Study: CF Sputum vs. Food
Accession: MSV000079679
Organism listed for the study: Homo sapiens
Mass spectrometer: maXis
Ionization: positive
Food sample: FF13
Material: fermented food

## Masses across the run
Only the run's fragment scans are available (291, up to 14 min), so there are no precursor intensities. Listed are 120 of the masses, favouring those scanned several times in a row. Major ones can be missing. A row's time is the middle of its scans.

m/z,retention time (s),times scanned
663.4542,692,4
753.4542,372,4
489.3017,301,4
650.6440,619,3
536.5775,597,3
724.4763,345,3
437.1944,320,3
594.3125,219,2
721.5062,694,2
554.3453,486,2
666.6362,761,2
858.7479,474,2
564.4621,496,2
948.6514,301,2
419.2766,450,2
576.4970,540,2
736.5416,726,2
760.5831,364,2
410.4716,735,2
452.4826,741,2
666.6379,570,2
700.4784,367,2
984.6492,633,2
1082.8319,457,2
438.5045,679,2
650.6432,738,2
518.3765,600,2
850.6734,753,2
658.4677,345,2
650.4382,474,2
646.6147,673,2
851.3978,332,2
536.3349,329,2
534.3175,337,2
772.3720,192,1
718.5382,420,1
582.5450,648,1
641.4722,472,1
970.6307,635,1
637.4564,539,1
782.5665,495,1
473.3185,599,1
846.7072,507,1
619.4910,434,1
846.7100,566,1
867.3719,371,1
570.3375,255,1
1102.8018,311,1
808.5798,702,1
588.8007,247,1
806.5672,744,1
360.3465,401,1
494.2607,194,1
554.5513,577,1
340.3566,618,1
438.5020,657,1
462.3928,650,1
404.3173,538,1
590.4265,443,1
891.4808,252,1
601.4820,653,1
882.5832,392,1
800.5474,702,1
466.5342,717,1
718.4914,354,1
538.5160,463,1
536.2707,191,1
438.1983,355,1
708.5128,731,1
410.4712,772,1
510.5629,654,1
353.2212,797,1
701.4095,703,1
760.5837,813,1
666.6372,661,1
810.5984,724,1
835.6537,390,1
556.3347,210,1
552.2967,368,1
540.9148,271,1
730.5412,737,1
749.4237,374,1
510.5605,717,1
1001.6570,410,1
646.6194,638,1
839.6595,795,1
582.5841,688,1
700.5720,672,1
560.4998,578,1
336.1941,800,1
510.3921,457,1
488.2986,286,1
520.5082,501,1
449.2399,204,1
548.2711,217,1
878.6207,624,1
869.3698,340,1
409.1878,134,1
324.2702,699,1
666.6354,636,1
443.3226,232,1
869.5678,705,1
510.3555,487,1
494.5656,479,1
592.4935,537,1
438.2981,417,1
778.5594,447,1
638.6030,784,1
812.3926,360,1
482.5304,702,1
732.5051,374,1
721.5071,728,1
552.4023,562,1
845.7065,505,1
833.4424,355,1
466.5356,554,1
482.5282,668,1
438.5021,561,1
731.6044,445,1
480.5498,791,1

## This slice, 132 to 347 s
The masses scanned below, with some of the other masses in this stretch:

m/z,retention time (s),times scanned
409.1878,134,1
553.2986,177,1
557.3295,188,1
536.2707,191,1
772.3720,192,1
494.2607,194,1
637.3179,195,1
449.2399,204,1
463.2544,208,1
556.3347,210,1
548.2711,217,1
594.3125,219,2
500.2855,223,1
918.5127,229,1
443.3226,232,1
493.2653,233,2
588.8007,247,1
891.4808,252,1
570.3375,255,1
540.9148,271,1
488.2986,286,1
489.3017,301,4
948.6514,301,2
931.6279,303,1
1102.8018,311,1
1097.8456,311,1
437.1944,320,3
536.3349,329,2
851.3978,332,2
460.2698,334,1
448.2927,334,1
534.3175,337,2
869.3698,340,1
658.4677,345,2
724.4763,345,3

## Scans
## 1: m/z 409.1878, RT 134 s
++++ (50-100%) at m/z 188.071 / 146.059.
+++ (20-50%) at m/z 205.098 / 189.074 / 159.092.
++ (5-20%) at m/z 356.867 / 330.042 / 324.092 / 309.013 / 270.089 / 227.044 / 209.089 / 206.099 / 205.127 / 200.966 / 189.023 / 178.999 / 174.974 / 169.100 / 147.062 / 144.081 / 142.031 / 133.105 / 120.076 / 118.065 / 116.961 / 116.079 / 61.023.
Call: Ion C22H25N4O4+, likely [M+H]+ of C22H24N4O4; structure open.

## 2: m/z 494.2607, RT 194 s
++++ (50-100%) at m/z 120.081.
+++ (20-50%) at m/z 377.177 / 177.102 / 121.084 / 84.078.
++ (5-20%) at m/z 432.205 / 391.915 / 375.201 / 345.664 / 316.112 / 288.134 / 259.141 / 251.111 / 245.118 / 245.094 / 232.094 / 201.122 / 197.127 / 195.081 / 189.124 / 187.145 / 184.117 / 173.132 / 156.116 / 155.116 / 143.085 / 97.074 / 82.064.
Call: Tentative composition C23H36N5O7+.
Fragment ions: 120.081 C8H10N+; 143.085 C11H11+; 173.132 C13H17+; 177.102 C10H13N2O+; 187.145 C9H19N2O2+; 189.124 C8H17N2O3+; 195.081 C14H11O+; 197.127 C8H15N5O+•; 245.094 C13H13N2O3+; 245.118 C15H17O3+; 259.141 C10H19N4O4+; 288.134 C15H18N3O3+; 375.201 C16H29N3O7+•

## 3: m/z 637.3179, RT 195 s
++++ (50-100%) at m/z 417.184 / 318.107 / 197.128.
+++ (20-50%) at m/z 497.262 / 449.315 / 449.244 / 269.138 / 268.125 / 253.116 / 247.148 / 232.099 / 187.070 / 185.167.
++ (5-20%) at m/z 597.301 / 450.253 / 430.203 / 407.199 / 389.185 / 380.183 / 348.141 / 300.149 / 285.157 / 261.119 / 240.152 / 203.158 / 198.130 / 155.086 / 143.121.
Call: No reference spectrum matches. Formula: undetermined. Low-mass fragments fit 155.086 C12H11+.

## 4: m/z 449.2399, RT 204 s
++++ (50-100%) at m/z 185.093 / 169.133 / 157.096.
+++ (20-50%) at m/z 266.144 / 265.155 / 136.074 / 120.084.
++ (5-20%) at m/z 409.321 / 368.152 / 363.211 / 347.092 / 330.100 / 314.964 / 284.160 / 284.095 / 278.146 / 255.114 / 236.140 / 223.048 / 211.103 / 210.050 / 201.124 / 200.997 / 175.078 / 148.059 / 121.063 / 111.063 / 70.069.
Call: Tentative composition C22H33N4O6+.

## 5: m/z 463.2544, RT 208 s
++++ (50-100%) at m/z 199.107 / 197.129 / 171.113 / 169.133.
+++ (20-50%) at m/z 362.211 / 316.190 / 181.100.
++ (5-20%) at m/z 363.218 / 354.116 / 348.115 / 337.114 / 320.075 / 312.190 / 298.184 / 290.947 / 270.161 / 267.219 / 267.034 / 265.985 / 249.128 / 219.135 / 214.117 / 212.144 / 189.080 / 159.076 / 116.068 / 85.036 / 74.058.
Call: Tentative composition C23H35N4O6+.
Fragment ions: 159.076 C6H11N2O3+; 169.133 C9H17N2O+; 171.113 C8H15N2O2+; 197.129 C10H17N2O2+; 212.144 C15H18N+; 219.135 C9H19N2O4+; 249.128 C18H17O+; 267.219 C14H27N4O+ (C9H8O5 lost); 270.161 C16H20N3O+ (C7H15NO5 lost); 337.114 C14H17N4O6+ (C9H18 lost)

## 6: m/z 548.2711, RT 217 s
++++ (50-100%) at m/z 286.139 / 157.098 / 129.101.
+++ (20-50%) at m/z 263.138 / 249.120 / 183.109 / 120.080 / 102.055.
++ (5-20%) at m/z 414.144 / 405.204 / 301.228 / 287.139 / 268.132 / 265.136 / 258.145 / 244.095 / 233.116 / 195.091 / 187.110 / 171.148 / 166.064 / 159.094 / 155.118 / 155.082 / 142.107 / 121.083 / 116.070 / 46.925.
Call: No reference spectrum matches. Formula: undetermined. Low-mass fragments fit 120.080 C8H10N+, 102.055 C4H8NO2+. Commonly read as 120.080 (phenylalanine immonium), though other structures fit.

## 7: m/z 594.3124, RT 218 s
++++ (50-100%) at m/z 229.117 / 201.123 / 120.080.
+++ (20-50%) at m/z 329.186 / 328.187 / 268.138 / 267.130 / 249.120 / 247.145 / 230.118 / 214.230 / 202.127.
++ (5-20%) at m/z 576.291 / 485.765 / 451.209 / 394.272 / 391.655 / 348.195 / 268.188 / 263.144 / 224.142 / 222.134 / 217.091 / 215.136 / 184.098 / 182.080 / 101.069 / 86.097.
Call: Tentative composition C28H44N5O9+.
Fragment ions: 86.097 C5H12N+; 120.080 C8H10N+; 182.080 C7H10N4O2+•; 184.098 C9H14NO3+; 201.123 C9H17N2O3+; 224.142 C13H20O3+•; 229.117 C8H15N5O3+•; 230.118 C14H16NO2+; 247.145 C14H19N2O2+; 249.120 C8H17N4O5+; 263.144 C19H19O+; 267.130 C8H19N4O6+; 268.188 C10H26N3O5+; 328.187 C15H26N3O5+; 329.186 C19H25N2O3+; 348.195 C20H28O5+•; 394.272 C21H36N3O4+; 451.209 C22H31N2O8+ (C6H13N3O lost)
Structure candidates for C28H43N5O9 [M+H]+, most likely first: CC(C)CC(NC(=O)C(NC(=O)C(N)CCC(=O)O)C(C)C)C(=O)NC(Cc1ccccc1)C(=O)NC(CO)C(=O)O, p=14%; CC(C)C(NC(=O)C(N)CCC(=O)O)C(=O)NC(C(=O)NC(Cc1ccccc1)C(=O)NC(C(=O)O)C(C)O)C(C)C (in silico), p=4%; none of these, p=82%

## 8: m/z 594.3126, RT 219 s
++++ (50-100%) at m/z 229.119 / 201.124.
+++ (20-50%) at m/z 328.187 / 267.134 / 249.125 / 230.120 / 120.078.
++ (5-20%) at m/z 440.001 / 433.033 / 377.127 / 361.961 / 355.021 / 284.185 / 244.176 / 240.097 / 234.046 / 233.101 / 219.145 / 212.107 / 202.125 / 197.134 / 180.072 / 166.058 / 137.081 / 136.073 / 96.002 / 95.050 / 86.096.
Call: Tentative composition C28H44N5O9+.
Fragment ions: 86.096 C5H12N+; 95.050 C6H7O+; 137.081 C5H13O4+; 201.124 C9H17N2O3+; 212.107 C14H14NO+; 219.145 C8H19N4O3+; 229.119 C10H17N2O4+; 240.097 C10H14N3O4+; 244.176 C10H22N5O2+; 249.125 C13H17N2O3+; 267.134 C13H19N2O4+; 284.185 C15H26NO4+; 328.187 C15H26N3O5+
Structure candidates for C28H43N5O9 [M+H]+, most likely first: CC(C)CC(NC(=O)C(NC(=O)C(N)CCC(=O)O)C(C)C)C(=O)NC(Cc1ccccc1)C(=O)NC(CO)C(=O)O, p=11%; CC(C)C(NC(=O)C(N)CCC(=O)O)C(=O)NC(C(=O)NC(Cc1ccccc1)C(=O)NC(C(=O)O)C(C)O)C(C)C (in silico), p=5%; none of these, p=84%

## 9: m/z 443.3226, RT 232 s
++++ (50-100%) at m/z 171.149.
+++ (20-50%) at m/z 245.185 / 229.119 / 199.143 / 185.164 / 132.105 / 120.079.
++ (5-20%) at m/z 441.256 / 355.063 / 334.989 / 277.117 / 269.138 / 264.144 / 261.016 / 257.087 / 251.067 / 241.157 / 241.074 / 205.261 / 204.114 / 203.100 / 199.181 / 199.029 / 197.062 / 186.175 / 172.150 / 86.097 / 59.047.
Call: Tentative composition C22H43N4O5+.

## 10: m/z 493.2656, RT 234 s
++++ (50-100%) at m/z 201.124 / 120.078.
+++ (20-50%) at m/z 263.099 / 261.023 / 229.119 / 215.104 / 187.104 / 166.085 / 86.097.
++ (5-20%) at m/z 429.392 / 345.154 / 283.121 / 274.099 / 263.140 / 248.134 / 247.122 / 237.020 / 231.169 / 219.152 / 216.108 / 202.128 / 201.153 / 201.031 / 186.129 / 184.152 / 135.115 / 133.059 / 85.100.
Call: Tentative composition C24H37N4O7+.

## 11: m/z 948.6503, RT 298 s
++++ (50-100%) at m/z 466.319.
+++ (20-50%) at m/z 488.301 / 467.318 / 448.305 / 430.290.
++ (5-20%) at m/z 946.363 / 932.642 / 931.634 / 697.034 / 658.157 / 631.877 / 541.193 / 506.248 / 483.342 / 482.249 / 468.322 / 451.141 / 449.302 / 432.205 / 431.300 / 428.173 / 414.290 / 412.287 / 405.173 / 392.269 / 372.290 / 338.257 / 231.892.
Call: Ion formula C52H90N3O12+; adduct and structure open. This ion alone may not settle the call.
Fragment ions: 372.290 C24H38NO2+; 392.269 C25H34N3O+; 405.173 C13H29N2O12+; 412.287 C26H38NO3+; 414.290 C28H36N3+; 430.290 C21H40N3O6+; 431.300 C23H43O7+; 449.302 C25H41N2O5+; 451.141 C25H23O8+; 466.319 C26H44NO6+; 483.342 C26H47N2O6+; 488.301 C28H42NO6+; 506.248 C37H32NO+

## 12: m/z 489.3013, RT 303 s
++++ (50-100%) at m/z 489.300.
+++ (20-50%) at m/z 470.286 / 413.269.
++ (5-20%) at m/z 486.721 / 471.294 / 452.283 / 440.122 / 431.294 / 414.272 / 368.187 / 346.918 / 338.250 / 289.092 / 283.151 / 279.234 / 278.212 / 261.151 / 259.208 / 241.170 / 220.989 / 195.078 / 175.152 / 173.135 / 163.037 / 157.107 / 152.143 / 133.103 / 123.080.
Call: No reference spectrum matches. Formula: undetermined. Low-mass fragments fit 152.143 C10H18N+.

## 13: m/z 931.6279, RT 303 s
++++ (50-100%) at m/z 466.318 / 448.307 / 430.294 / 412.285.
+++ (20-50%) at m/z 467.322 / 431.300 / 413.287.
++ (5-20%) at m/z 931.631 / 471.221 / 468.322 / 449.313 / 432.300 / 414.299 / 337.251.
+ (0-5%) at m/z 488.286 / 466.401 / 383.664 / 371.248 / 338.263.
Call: Ion formula C52H87N2O12+; adduct and structure open.
Fragment ions: 337.251 C19H33N2O3+; 371.248 C26H31N2+; 412.285 C26H38NO3+; 414.299 C26H40NO3+; 448.307 C26H42NO5+; 466.318 C26H44NO6+; 488.286 C24H42NO9+; 931.631 precursor

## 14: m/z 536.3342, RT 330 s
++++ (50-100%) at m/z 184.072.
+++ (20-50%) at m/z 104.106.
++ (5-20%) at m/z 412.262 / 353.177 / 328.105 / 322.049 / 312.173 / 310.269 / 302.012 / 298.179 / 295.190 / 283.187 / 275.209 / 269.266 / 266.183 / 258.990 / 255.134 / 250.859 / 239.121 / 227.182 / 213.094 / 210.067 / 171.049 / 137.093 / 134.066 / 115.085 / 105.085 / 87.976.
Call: Tentative composition C26H51NO8P+.
Fragment ions: 104.106 C5H14NO+; 295.190 C17H27O4+; 298.179 C12H29NO5P+

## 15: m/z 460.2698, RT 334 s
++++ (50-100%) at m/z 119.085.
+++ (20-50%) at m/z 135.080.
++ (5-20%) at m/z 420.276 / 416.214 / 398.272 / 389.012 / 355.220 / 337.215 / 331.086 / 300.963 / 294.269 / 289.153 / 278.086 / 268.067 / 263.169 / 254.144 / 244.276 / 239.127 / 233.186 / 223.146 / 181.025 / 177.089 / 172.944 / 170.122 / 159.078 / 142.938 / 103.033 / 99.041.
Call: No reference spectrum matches. Formula: undetermined. Low-mass fragments fit 119.085 C9H11+.

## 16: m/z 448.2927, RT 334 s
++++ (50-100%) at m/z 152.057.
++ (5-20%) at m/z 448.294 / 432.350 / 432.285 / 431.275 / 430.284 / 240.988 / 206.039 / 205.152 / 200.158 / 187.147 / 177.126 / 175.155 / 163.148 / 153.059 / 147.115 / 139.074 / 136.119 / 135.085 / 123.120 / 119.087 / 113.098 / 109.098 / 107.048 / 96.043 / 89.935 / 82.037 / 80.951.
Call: Tentative composition C23H38N5O4+.
Fragment ions: 119.087 C9H11+; 152.057 C5H6N5O+; 163.148 C12H19+; 175.155 C7H19N4O+; 430.284 C23H36N5O3+ (H2O lost); 448.294 precursor

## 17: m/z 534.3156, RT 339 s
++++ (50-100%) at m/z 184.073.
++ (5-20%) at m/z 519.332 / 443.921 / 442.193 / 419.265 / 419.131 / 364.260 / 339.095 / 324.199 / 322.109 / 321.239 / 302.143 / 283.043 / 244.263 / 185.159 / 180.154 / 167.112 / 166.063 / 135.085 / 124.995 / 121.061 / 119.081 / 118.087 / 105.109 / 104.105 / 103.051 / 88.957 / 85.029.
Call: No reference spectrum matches. Formula: undetermined. Low-mass fragments fit 119.081 C4H11N2O2+, 118.087 C5H12NO2+, 85.029 C4H5O2+.

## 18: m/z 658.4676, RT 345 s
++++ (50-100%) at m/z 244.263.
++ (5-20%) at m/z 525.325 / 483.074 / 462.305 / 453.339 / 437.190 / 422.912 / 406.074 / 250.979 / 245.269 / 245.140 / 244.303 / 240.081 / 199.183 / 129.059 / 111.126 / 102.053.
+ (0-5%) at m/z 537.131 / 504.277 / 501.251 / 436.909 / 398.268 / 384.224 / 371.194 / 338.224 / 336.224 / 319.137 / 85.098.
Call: Tentative composition C39H64NO7+.

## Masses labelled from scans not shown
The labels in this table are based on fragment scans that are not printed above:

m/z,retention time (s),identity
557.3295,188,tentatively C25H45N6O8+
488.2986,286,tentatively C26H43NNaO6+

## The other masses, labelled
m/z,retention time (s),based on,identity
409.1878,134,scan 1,probably C22H24N4O4 [M+H]+
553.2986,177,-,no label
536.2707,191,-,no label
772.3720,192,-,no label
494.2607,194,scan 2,tentatively C23H36N5O7+
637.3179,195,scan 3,no label
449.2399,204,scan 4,tentatively C22H33N4O6+
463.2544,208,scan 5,tentatively C23H35N4O6+
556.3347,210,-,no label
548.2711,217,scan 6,no label
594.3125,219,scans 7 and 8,tentatively C28H44N5O9+
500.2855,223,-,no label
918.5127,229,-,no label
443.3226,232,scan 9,tentatively C22H43N4O5+
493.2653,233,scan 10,tentatively C24H37N4O7+
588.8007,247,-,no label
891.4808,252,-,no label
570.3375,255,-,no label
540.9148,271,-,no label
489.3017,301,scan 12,no label
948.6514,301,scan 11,probably C52H90N3O12+
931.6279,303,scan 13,C52H87N2O12+
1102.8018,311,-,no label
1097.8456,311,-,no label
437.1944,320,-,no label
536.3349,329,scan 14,tentatively C26H51NO8P+
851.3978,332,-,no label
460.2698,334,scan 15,no label
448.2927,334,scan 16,tentatively C23H38N5O4+
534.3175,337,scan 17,no label
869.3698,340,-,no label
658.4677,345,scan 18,tentatively C39H64NO7+
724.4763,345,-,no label